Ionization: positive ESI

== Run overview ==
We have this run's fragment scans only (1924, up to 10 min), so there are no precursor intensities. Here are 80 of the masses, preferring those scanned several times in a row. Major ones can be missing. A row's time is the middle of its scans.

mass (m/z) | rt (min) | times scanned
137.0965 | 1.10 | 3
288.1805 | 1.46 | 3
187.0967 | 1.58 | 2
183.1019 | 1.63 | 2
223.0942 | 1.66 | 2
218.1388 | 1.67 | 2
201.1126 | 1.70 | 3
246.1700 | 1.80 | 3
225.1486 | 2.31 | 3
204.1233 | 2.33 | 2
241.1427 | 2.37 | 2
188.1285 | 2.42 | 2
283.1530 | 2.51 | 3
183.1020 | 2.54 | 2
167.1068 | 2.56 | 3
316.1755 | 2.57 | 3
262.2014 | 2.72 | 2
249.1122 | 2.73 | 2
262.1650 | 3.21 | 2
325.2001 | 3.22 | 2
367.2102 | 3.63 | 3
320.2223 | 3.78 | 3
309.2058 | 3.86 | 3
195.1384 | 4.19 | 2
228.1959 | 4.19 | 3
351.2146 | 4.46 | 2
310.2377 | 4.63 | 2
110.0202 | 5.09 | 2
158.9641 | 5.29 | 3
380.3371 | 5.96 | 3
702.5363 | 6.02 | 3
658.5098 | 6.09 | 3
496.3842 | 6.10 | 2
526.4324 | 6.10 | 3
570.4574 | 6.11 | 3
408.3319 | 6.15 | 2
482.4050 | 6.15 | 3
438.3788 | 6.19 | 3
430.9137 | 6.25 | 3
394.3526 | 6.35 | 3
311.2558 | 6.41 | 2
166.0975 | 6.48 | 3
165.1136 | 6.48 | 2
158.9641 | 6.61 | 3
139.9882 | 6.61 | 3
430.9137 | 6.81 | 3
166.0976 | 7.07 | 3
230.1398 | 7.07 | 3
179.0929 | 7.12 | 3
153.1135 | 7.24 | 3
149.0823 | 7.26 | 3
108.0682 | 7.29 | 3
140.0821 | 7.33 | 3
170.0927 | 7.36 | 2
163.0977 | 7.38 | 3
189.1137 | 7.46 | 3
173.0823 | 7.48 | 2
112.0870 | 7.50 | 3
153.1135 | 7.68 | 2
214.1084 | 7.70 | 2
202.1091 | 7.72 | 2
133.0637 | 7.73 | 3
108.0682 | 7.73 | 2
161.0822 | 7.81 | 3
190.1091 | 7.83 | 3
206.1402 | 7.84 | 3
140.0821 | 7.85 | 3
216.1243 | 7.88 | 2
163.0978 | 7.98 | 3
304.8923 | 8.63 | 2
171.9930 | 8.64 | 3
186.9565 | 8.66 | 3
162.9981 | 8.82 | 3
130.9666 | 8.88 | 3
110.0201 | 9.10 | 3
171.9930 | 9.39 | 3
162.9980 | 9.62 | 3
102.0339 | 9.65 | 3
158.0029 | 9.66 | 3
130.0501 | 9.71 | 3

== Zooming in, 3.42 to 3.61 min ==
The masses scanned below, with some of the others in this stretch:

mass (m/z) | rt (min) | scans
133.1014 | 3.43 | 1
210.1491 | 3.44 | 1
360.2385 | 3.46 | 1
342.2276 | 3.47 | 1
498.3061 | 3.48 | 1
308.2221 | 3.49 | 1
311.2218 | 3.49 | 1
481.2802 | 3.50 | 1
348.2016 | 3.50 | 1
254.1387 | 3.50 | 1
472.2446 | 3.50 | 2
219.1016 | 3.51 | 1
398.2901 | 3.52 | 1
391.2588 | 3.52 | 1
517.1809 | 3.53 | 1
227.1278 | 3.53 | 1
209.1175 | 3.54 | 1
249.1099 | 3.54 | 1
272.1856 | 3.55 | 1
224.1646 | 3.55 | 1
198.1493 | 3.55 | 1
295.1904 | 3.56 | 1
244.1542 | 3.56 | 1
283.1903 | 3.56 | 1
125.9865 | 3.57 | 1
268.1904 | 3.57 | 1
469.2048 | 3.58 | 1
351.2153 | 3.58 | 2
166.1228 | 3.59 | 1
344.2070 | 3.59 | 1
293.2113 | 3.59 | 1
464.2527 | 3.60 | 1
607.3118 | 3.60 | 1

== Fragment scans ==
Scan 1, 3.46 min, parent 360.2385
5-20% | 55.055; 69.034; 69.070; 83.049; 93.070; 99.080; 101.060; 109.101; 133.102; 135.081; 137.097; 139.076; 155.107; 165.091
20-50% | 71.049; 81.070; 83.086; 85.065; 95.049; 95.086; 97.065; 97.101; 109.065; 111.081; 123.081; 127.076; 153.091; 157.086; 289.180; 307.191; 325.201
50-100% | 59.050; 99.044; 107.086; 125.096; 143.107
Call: Ion C18H34NO6+, likely [M+NH4]+ of C18H30O6; structure open. Confidence 0.98.
Annotated peaks:
- m/z 55.055 C4H7+
- m/z 59.050 C3H7O+
- m/z 69.034 C4H5O+
- m/z 69.070 C5H9+
- m/z 71.049 C4H7O+
- m/z 81.070 C6H9+
- m/z 83.049 C5H7O+
- m/z 83.086 C6H11+
- m/z 85.065 C5H9O+
- m/z 93.070 C7H9+
- m/z 95.049 C6H7O+
- m/z 95.086 C7H11+
- m/z 97.065 C6H9O+
- m/z 97.101 C7H13+
- m/z 99.044 C5H7O2+
- m/z 99.080 C6H11O+
- m/z 101.060 C5H9O2+
- m/z 107.086 C8H11+
- m/z 109.065 C7H9O+
- m/z 109.101 C8H13+
- m/z 111.081 C7H11O+
- m/z 123.081 C8H11O+
- m/z 125.096 C8H13O+
- m/z 127.076 C7H11O2+
- m/z 133.102 C10H13+
- m/z 135.081 C9H11O+
- m/z 137.097 C9H13O+
- m/z 139.076 C8H11O2+
- m/z 143.107 C8H15O2+
- m/z 153.091 C9H13O2+
- m/z 155.107 C9H15O2+
- m/z 157.086 C8H13O3+
- m/z 165.091 C10H13O2+
- m/z 289.180 C18H25O3+
- m/z 307.191 C18H27O4+ (loss of 2 H2O + NH3)
- m/z 325.201 C18H29O5+ (loss of H2O + NH3)

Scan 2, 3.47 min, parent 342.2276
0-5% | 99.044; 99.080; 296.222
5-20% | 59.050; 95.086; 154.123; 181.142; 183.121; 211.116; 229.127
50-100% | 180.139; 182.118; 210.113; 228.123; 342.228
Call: Ion C18H32NO5+, likely [M+H]+ of C18H31NO5; structure open. Confidence 0.86.
Annotated peaks:
- m/z 59.050 C3H7O+
- m/z 95.086 C7H11+
- m/z 154.123 C9H16NO+ (loss of C9H16O4)
- m/z 180.139 C11H18NO+ (loss of C7H14O4)
- m/z 182.118 C10H16NO2+ (loss of C8H16O3)
- m/z 210.113 C11H16NO3+ (loss of C7H16O2)
- m/z 228.123 C11H18NO4+ (loss of C7H14O)
- m/z 342.228 precursor

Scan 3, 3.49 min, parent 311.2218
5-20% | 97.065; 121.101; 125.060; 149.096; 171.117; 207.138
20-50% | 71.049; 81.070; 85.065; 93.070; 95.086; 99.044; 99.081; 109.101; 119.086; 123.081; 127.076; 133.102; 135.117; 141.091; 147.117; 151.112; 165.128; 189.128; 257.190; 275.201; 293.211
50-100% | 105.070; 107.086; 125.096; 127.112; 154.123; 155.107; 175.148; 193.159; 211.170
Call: Composition C18H31O4+; not identified further. Confidence 1.00.
Annotated peaks:
- m/z 71.049 C4H7O+
- m/z 81.070 C6H9+
- m/z 85.065 C5H9O+
- m/z 93.070 C7H9+
- m/z 95.086 C7H11+
- m/z 97.065 C6H9O+
- m/z 99.044 C5H7O2+
- m/z 99.081 C6H11O+
- m/z 105.070 C8H9+
- m/z 107.086 C8H11+
- m/z 109.101 C8H13+
- m/z 119.086 C9H11+ (loss of C9H20O4)
- m/z 121.101 C9H13+ (loss of C9H18O4)
- m/z 123.081 C8H11O+ (loss of C10H20O3)
- m/z 125.060 C7H9O2+ (loss of C11H22O2)
- m/z 125.096 C8H13O+ (loss of C10H18O3)
- m/z 127.076 C7H11O2+ (loss of C11H20O2)
- m/z 127.112 C8H15O+ (loss of C10H16O3)
- m/z 133.102 C10H13+ (loss of C8H18O4)
- m/z 135.117 C10H15+ (loss of C8H16O4)
- m/z 141.091 C8H13O2+ (loss of C10H18O2)
- m/z 147.117 C11H15+ (loss of C7H16O4)
- m/z 149.096 C10H13O+ (loss of C8H18O3)
- m/z 151.112 C10H15O+ (loss of C8H16O3)
- m/z 155.107 C9H15O2+ (loss of C9H16O2)
- m/z 165.128 C11H17O+ (loss of C7H14O3)
- m/z 171.117 C13H15+
- m/z 175.148 C13H19+ (loss of C5H12O4)
- m/z 193.159 C13H21O+ (loss of C5H10O3)
- m/z 207.138 C13H19O2+ (loss of C5H12O2)
- m/z 211.170 C13H23O2+ (loss of C5H8O2)
- m/z 257.190 C18H25O+ (loss of 3 H2O)
- m/z 275.201 C18H27O2+ (loss of 2 H2O)
- m/z 293.211 C18H29O3+ (loss of H2O)

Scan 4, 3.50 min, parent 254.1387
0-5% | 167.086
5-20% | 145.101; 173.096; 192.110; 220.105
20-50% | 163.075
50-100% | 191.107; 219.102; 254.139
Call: [M+NH4]+ of C13H16O4: Ibuprofen carboxy acid, CC(Cc1ccc(C(C)C(=O)O)cc1)C(=O)O. Confidence 0.92. Class: Phenylpropanoic acids.
Annotated peaks:
- m/z 145.101 C11H13+ (loss of C2H7NO4)
- m/z 163.075 C10H11O2+ (loss of C3H9NO2)
- m/z 173.096 C12H13O+
- m/z 191.107 C12H15O2+ (loss of CH5NO2)
- m/z 219.102 C13H15O3+ (loss of H2O + NH3)
- m/z 254.139 precursor
Ranked candidates for C13H16O4 [M+NH4]+:
- Ibuprofen carboxy acid, CC(Cc1ccc(C(C)C(=O)O)cc1)C(=O)O (92%)
- other (8%)

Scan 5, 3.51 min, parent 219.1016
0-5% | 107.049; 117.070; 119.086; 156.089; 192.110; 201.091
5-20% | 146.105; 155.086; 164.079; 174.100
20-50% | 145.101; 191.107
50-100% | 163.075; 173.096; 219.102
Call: Elutes with scan 4, and together they fit one molecule, C13H16O4, as [M+NH4]+ there and [M+H-H2O]+ here. That would make the ion C13H15O3+.
Annotated peaks:
- m/z 107.049 C7H7O+ (loss of C6H8O2)
- m/z 117.070 C9H9+ (loss of C4H6O3)
- m/z 145.101 C11H13+ (loss of C2H2O3)
- m/z 155.086 C12H11+ (loss of CH2O2 + H2O)
- m/z 163.075 C10H11O2+ (loss of C3H4O)
- m/z 173.096 C12H13O+ (loss of CH2O2)
- m/z 191.107 C12H15O2+ (loss of CO)
- m/z 219.102 precursor

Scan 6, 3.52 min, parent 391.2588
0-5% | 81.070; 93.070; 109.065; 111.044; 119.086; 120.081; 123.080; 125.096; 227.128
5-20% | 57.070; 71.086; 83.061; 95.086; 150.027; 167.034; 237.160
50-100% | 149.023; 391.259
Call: Formula candidates: C22H35N2O4+, score 0.65. The first would be C22H34N2O4 as [M+H]+. Under C22H35N2O4+: fragment formulas: 237.160 C13H21N2O2+, 167.034 C8H7O4+, 149.023 C8H5O3+, 125.096 C8H13O+, 119.086 C9H11+, 95.086 C7H11+, 83.061 C4H7N2+, 71.086 C5H11+, 57.070 C4H9+. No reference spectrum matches.

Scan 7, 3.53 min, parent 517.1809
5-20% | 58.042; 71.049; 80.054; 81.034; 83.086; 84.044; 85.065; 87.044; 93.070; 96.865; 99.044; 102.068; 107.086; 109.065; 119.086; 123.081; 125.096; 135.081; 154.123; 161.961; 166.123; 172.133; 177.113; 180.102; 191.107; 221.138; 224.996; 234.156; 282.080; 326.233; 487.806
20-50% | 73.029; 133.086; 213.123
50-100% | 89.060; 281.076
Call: Fragments with one fitting formula: 166.123 C10H16NO+, 154.123 C9H16NO+, 135.081 C9H11O+, 133.086 C6H13O3+, 125.096 C8H13O+, 123.081 C8H11O+, 119.086 C9H11+, 109.065 C7H9O+, 107.086 C8H11+, 99.044 C5H7O2+, 93.070 C7H9+, 89.060 C4H9O2+, 87.044 C4H7O2+, 85.065 C5H9O+, 84.044 C4H6NO+, 83.086 C6H11+, 81.034 C5H5O+, 73.029 C3H5O2+, 71.049 C4H7O+. Possible markers: 133.086 (polyethylene glycol unit), 89.060 (polyethylene glycol unit). Formula: undetermined. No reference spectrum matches.

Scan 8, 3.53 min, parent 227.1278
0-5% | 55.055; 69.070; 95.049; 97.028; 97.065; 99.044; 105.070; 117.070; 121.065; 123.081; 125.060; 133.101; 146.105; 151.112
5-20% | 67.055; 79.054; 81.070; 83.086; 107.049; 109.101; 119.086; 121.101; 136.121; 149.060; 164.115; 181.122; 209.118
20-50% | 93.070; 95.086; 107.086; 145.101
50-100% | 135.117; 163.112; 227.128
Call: Level 3: related to the [M+H]+ ion of Dodecanedioic acid, O=C(O)CCCCCCCCCCC(=O)O, with -H4 (-4.0313 Da). Likely C12H18O4, observed as [M+H]+. Treat the relationship as a lead only.
Annotated peaks:
- m/z 55.055 C4H7+ (loss of C8H12O4)
- m/z 67.055 C5H7+ (loss of C7H12O4)
- m/z 69.070 C5H9+ (loss of C7H10O4)
- m/z 79.054 C6H7+ (loss of C6H12O4)
- m/z 81.070 C6H9+ (loss of C6H10O4)
- m/z 83.086 C6H11+ (loss of C6H8O4)
- m/z 93.070 C7H9+ (loss of C5H10O4)
- m/z 95.049 C6H7O+ (loss of C6H12O3)
- m/z 95.086 C7H11+ (loss of C5H8O4)
- m/z 97.028 C5H5O2+ (loss of C7H14O2)
- m/z 97.065 C6H9O+ (loss of C6H10O3)
- m/z 105.070 C8H9+ (loss of C4H10O4)
- m/z 107.049 C7H7O+ (loss of C5H12O3)
- m/z 107.086 C8H11+ (loss of C4H8O4)
- m/z 109.101 C8H13+ (loss of C4H6O4)
- m/z 117.070 C9H9+
- m/z 119.086 C9H11+ (loss of C3H8O4)
- m/z 121.065 C8H9O+ (loss of C4H10O3)
- m/z 121.101 C9H13+ (loss of C3H6O4)
- m/z 125.060 C7H9O2+ (loss of C5H10O2)
- m/z 133.101 C10H13+ (loss of C2H6O4)
- m/z 135.117 C10H15+ (loss of C2H4O4)
- m/z 145.101 C11H13+
- m/z 163.112 C11H15O+ (loss of CH2O2 + H2O)
- m/z 181.122 C11H17O2+ (loss of CH2O2)
- m/z 209.118 C12H17O3+ (loss of H2O)
- m/z 227.128 precursor

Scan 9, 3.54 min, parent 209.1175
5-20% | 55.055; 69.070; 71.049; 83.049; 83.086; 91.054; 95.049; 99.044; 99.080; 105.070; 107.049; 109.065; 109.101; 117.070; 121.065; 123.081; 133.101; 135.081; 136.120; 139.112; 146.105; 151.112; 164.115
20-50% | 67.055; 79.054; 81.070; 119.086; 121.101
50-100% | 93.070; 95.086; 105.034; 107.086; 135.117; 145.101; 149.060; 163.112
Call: Comes out with scan 8, and together they fit one molecule, C12H18O4, as [M+H]+ there and [M+H-H2O]+ here. So this ion is probably C12H17O3+.
Annotated peaks:
- m/z 55.055 C4H7+ (loss of C8H10O3)
- m/z 67.055 C5H7+ (loss of C7H10O3)
- m/z 69.070 C5H9+ (loss of C7H8O3)
- m/z 71.049 C4H7O+ (loss of C8H10O2)
- m/z 79.054 C6H7+ (loss of C6H10O3)
- m/z 81.070 C6H9+ (loss of C6H8O3)
- m/z 83.049 C5H7O+ (loss of C7H10O2)
- m/z 91.054 C7H7+ (loss of C5H10O3)
- m/z 93.070 C7H9+ (loss of C5H8O3)
- m/z 95.049 C6H7O+ (loss of C6H10O2)
- m/z 95.086 C7H11+ (loss of C5H6O3)
- m/z 105.034 C7H5O+ (loss of C5H12O2)
- m/z 105.070 C8H9+ (loss of C4H8O3)
- m/z 107.049 C7H7O+ (loss of C5H10O2)
- m/z 107.086 C8H11+ (loss of C4H6O3)
- m/z 109.065 C7H9O+ (loss of C5H8O2)
- m/z 109.101 C8H13+ (loss of C4H4O3)
- m/z 117.070 C9H9+ (loss of C3H8O3)
- m/z 119.086 C9H11+ (loss of C3H6O3)
- m/z 121.065 C8H9O+ (loss of C4H8O2)
- m/z 121.101 C9H13+ (loss of C3H4O3)
- m/z 123.081 C8H11O+ (loss of C4H6O2)
- m/z 135.081 C9H11O+ (loss of C3H6O2)
- m/z 135.117 C10H15+ (loss of C2H2O3)
- m/z 145.101 C11H13+ (loss of CH2O2 + H2O)
- m/z 149.060 C9H9O2+ (loss of C3H8O)
- m/z 163.112 C11H15O+ (loss of CH2O2)

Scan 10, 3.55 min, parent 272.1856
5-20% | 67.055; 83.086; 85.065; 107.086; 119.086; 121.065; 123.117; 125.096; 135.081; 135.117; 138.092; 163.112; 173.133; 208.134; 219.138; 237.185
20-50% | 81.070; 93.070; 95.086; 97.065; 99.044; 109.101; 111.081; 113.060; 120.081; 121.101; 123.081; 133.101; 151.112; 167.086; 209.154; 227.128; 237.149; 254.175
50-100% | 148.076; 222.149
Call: Composition C14H26NO4+; not identified further. Confidence 0.96.
Annotated peaks:
- m/z 67.055 C5H7+
- m/z 81.070 C6H9+ (loss of C8H17NO4)
- m/z 83.086 C6H11+ (loss of C8H15NO4)
- m/z 85.065 C5H9O+ (loss of C9H17NO3)
- m/z 93.070 C7H9+ (loss of C7H17NO4)
- m/z 95.086 C7H11+ (loss of C7H15NO4)
- m/z 97.065 C6H9O+ (loss of C8H17NO3)
- m/z 99.044 C5H7O2+ (loss of C9H19NO2)
- m/z 107.086 C8H11+ (loss of C6H15NO4)
- m/z 109.101 C8H13+ (loss of C6H13NO4)
- m/z 111.081 C7H11O+ (loss of C7H15NO3)
- m/z 113.060 C6H9O2+ (loss of C8H17NO2)
- m/z 119.086 C9H11+
- m/z 121.065 C8H9O+
- m/z 121.101 C9H13+ (loss of C5H13NO4)
- m/z 123.081 C8H11O+ (loss of C6H15NO3)
- m/z 123.117 C9H15+ (loss of C5H11NO4)
- m/z 125.096 C8H13O+ (loss of C6H13NO3)
- m/z 133.101 C10H13+
- m/z 135.081 C9H11O+
- m/z 135.117 C10H15+ (loss of C4H11NO4)
- m/z 151.112 C10H15O+ (loss of C4H11NO3)
- m/z 163.112 C11H15O+
- m/z 173.133 C13H17+
- m/z 208.134 C12H18NO2+
- m/z 209.154 C13H21O2+ (loss of CH5NO2)
- m/z 219.138 C14H19O2+ (loss of 2 H2O + NH3)
- m/z 222.149 C13H20NO2+
- m/z 227.128 C12H19O4+ (loss of C2H7N)
- m/z 237.149 C14H21O3+ (loss of H2O + NH3)
- m/z 254.175 C14H24NO3+ (loss of H2O)

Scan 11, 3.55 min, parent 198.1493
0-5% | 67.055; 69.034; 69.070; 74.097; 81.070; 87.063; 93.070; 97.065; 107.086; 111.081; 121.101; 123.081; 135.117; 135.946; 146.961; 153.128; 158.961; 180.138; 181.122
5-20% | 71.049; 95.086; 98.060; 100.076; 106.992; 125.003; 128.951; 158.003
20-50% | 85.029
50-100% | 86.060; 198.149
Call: Composition C11H20NO2+; not identified further. Confidence 0.99.
Annotated peaks:
- m/z 67.055 C5H7+ (loss of C6H13NO2)
- m/z 69.070 C5H9+ (loss of C6H11NO2)
- m/z 71.049 C4H7O+ (loss of C7H13NO)
- m/z 74.097 C4H12N+ (loss of C7H8O2)
- m/z 81.070 C6H9+ (loss of C5H11NO2)
- m/z 85.029 C4H5O2+ (loss of C7H15N)
- m/z 86.060 C4H8NO+ (loss of C7H12O)
- m/z 93.070 C7H9+ (loss of C4H11NO2)
- m/z 95.086 C7H11+ (loss of C4H9NO2)
- m/z 98.060 C5H8NO+ (loss of C6H12O)
- m/z 100.076 C5H10NO+ (loss of C6H10O)
- m/z 121.101 C9H13+ (loss of C2H7NO2)
- m/z 123.081 C8H11O+ (loss of C3H9NO)
- m/z 153.128 C10H17O+ (loss of CH3NO)
- m/z 198.149 precursor

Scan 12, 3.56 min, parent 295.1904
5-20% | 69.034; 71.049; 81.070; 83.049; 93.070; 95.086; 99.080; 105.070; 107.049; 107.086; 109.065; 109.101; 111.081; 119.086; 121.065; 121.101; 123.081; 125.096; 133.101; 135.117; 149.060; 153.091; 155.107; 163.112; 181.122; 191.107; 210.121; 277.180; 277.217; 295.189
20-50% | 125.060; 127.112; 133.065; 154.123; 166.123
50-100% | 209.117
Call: Composition C17H27O4+; not identified further. Confidence 1.00.
Annotated peaks:
- m/z 69.034 C4H5O+
- m/z 71.049 C4H7O+
- m/z 81.070 C6H9+
- m/z 83.049 C5H7O+
- m/z 93.070 C7H9+
- m/z 95.086 C7H11+
- m/z 99.080 C6H11O+ (loss of C11H16O3)
- m/z 105.070 C8H9+ (loss of C9H18O4)
- m/z 107.049 C7H7O+ (loss of C10H20O3)
- m/z 107.086 C8H11+ (loss of C9H16O4)
- m/z 109.065 C7H9O+ (loss of C10H18O3)
- m/z 109.101 C8H13+ (loss of C9H14O4)
- m/z 111.081 C7H11O+ (loss of C10H16O3)
- m/z 119.086 C9H11+ (loss of C8H16O4)
- m/z 121.065 C8H9O+ (loss of C9H18O3)
- m/z 121.101 C9H13+ (loss of C8H14O4)
- m/z 123.081 C8H11O+ (loss of C9H16O3)
- m/z 125.060 C7H9O2+ (loss of C10H18O2)
- m/z 125.096 C8H13O+ (loss of C9H14O3)
- m/z 127.112 C8H15O+ (loss of C9H12O3)
- m/z 133.065 C9H9O+ (loss of C8H18O3)
- m/z 133.101 C10H13+ (loss of C7H14O4)
- m/z 135.117 C10H15+ (loss of C7H12O4)
- m/z 149.060 C9H9O2+ (loss of C8H18O2)
- m/z 153.091 C9H13O2+ (loss of C8H14O2)
- m/z 155.107 C9H15O2+ (loss of C8H12O2)
- m/z 163.112 C11H15O+ (loss of C6H12O3)
- m/z 181.122 C11H17O2+ (loss of C6H10O2)
- m/z 191.107 C12H15O2+ (loss of C5H12O2)
- m/z 209.117 C12H17O3+ (loss of C5H10O)
- m/z 277.180 C17H25O3+ (loss of H2O)
- m/z 295.189 precursor

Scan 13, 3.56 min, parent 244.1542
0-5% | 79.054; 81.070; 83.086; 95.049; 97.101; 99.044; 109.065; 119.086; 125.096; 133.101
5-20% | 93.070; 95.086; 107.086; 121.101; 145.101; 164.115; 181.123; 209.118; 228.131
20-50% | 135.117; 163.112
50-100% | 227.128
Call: Appears at about the same time as scan 8, and together they fit one molecule, C12H18O4, as [M+H]+ there and [M+NH4]+ here. That would make the ion C12H22NO4+.
Annotated peaks:
- m/z 93.070 C7H9+ (loss of C5H13NO4)
- m/z 95.086 C7H11+ (loss of C5H11NO4)
- m/z 107.086 C8H11+ (loss of C4H11NO4)
- m/z 121.101 C9H13+ (loss of C3H9NO4)
- m/z 133.101 C10H13+
- m/z 135.117 C10H15+ (loss of C2H7NO4)
- m/z 145.101 C11H13+
- m/z 163.112 C11H15O+
- m/z 181.123 C11H17O2+ (loss of CH5NO2)
- m/z 209.118 C12H17O3+ (loss of H2O + NH3)
- m/z 227.128 C12H19O4+ (loss of NH3)

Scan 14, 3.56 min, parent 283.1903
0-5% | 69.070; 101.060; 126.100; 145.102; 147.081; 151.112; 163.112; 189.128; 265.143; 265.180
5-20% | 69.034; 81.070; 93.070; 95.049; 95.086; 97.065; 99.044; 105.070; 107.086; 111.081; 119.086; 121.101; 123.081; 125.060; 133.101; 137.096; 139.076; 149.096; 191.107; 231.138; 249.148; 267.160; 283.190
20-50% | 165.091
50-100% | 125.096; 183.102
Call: Ion C16H27O4+, likely [M+H]+ of C16H26O4; structure open. Confidence 0.85.
Annotated peaks:
- m/z 69.034 C4H5O+
- m/z 69.070 C5H9+
- m/z 81.070 C6H9+
- m/z 93.070 C7H9+ (loss of C9H18O4)
- m/z 95.049 C6H7O+ (loss of C10H20O3)
- m/z 95.086 C7H11+ (loss of C9H16O4)
- m/z 97.065 C6H9O+ (loss of C10H18O3)
- m/z 99.044 C5H7O2+ (loss of C11H20O2)
- m/z 101.060 C5H9O2+ (loss of C11H18O2)
- m/z 105.070 C8H9+ (loss of C8H18O4)
- m/z 107.086 C8H11+ (loss of C8H16O4)
- m/z 111.081 C7H11O+ (loss of C9H16O3)
- m/z 119.086 C9H11+ (loss of C7H16O4)
- m/z 121.101 C9H13+ (loss of C7H14O4)
- m/z 123.081 C8H11O+ (loss of C8H16O3)
- m/z 125.060 C7H9O2+ (loss of C9H18O2)
- m/z 125.096 C8H13O+ (loss of C8H14O3)
- m/z 133.101 C10H13+ (loss of C6H14O4)
- m/z 137.096 C9H13O+ (loss of C7H14O3)
- m/z 139.076 C8H11O2+ (loss of C8H16O2)
- m/z 145.102 C11H13+
- m/z 147.081 C10H11O+
- m/z 149.096 C10H13O+ (loss of C6H14O3)
- m/z 151.112 C10H15O+ (loss of C6H12O3)
- m/z 163.112 C11H15O+ (loss of C5H12O3)
- m/z 165.091 C10H13O2+ (loss of C6H14O2)
- m/z 183.102 C10H15O3+ (loss of C6H12O)
- m/z 189.128 C13H17O+
- m/z 231.138 C15H19O2+
- m/z 249.148 C15H21O3+
- m/z 265.180 C16H25O3+ (loss of H2O)
- m/z 267.160 C15H23O4+ (loss of CH4)
- m/z 283.190 precursor

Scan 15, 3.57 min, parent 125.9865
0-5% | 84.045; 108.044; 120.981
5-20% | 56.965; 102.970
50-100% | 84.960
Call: Reads as calcium adduct ion (CaC3H4NO2+). Confidence 0.65.

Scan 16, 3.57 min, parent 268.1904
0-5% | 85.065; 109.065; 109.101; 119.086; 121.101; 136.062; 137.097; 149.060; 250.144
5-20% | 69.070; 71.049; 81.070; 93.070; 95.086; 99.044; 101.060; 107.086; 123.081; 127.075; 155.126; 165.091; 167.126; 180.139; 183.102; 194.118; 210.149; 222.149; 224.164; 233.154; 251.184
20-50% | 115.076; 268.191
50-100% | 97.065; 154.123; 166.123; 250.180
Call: Composition C15H26NO3+; not identified further. Confidence 1.00.
Annotated peaks:
- m/z 69.070 C5H9+ (loss of C10H17NO3)
- m/z 71.049 C4H7O+ (loss of C11H19NO2)
- m/z 81.070 C6H9+ (loss of C9H17NO3)
- m/z 93.070 C7H9+ (loss of C8H17NO3)
- m/z 95.086 C7H11+ (loss of C8H15NO3)
- m/z 97.065 C6H9O+ (loss of C9H17NO2)
- m/z 99.044 C5H7O2+ (loss of C10H19NO)
- m/z 101.060 C5H9O2+ (loss of C10H17NO)
- m/z 107.086 C8H11+ (loss of C7H15NO3)
- m/z 109.065 C7H9O+ (loss of C8H17NO2)
- m/z 109.101 C8H13+ (loss of C7H13NO3)
- m/z 115.076 C6H11O2+ (loss of C9H15NO)
- m/z 121.101 C9H13+ (loss of C6H13NO3)
- m/z 123.081 C8H11O+ (loss of C7H15NO2)
- m/z 127.075 C7H11O2+ (loss of C8H15NO)
- m/z 137.097 C9H13O+ (loss of C6H13NO2)
- m/z 154.123 C9H16NO+ (loss of C6H10O2)
- m/z 165.091 C10H13O2+ (loss of C5H13NO)
- m/z 166.123 C10H16NO+ (loss of C5H10O2)
- m/z 180.139 C11H18NO+ (loss of C4H8O2)
- m/z 183.102 C10H15O3+ (loss of C5H11N)
- m/z 194.118 C11H16NO2+ (loss of C4H10O)
- m/z 210.149 C12H20NO2+ (loss of C3H6O)
- m/z 222.149 C13H20NO2+ (loss of C2H6O)
- m/z 224.164 C13H22NO2+ (loss of C2H4O)
- m/z 233.154 C15H21O2+ (loss of H2O + NH3)
- m/z 250.180 C15H24NO2+ (loss of H2O)
- m/z 268.191 precursor

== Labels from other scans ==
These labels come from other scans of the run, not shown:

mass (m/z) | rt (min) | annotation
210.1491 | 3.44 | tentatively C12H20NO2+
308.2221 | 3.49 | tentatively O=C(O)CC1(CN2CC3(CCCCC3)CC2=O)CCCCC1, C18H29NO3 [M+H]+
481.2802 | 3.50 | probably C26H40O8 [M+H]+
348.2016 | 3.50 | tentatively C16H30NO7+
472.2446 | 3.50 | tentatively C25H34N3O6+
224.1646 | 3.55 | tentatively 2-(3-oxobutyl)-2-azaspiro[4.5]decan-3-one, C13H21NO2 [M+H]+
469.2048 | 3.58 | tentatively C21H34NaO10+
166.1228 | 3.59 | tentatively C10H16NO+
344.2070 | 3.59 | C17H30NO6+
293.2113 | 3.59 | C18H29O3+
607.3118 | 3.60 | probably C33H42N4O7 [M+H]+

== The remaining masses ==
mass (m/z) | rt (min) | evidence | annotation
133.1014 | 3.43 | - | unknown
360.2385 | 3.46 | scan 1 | probably C18H30O6 [M+NH4]+
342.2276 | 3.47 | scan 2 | probably C18H31NO5 [M+H]+
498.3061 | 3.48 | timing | probably [M+NH4]+ of the molecule that gives 481.2802 (C26H40O8)
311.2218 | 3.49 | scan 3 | C18H31O4+
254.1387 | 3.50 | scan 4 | Ibuprofen carboxy acid, C13H16O4 [M+NH4]+
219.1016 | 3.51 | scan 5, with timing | probably [M+H-H2O]+ of the molecule that gives 254.1387 (Ibuprofen carboxy acid)
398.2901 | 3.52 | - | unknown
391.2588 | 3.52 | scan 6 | unknown
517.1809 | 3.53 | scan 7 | unknown
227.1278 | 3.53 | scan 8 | probably C12H18O4 [M+H]+
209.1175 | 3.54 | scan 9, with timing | probably [M+H-H2O]+ of the molecule that gives 227.1278 (C12H18O4)
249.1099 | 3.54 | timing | probably [M+Na]+ of the molecule that gives 227.1278 (C12H18O4)
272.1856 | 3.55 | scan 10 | C14H26NO4+
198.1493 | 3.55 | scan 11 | C11H20NO2+
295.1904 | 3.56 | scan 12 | C17H27O4+
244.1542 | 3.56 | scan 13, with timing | probably [M+NH4]+ of the molecule that gives 227.1278 (C12H18O4)
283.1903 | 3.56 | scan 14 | probably C16H26O4 [M+H]+
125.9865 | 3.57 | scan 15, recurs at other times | probably a calcium adduct ion (perhaps background, or a peak's tail)
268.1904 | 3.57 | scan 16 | C15H26NO3+
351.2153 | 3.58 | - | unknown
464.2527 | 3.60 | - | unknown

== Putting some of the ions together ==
- At 3.50 min, 2 masses probably come from one molecule, C26H40O8: 481.2802 [M+H]+ and 498.3061 [M+NH4]+.
- At 3.50 min, 2 masses probably come from one molecule, Ibuprofen carboxy acid (C13H16O4): 254.1387 [M+NH4]+ and 219.1016 [M+H-H2O]+.
- At 3.53 min, 4 masses probably come from one molecule, C12H18O4: 227.1278 [M+H]+, 249.1099 [M+Na]+, 244.1542 [M+NH4]+ and 209.1175 [M+H-H2O]+.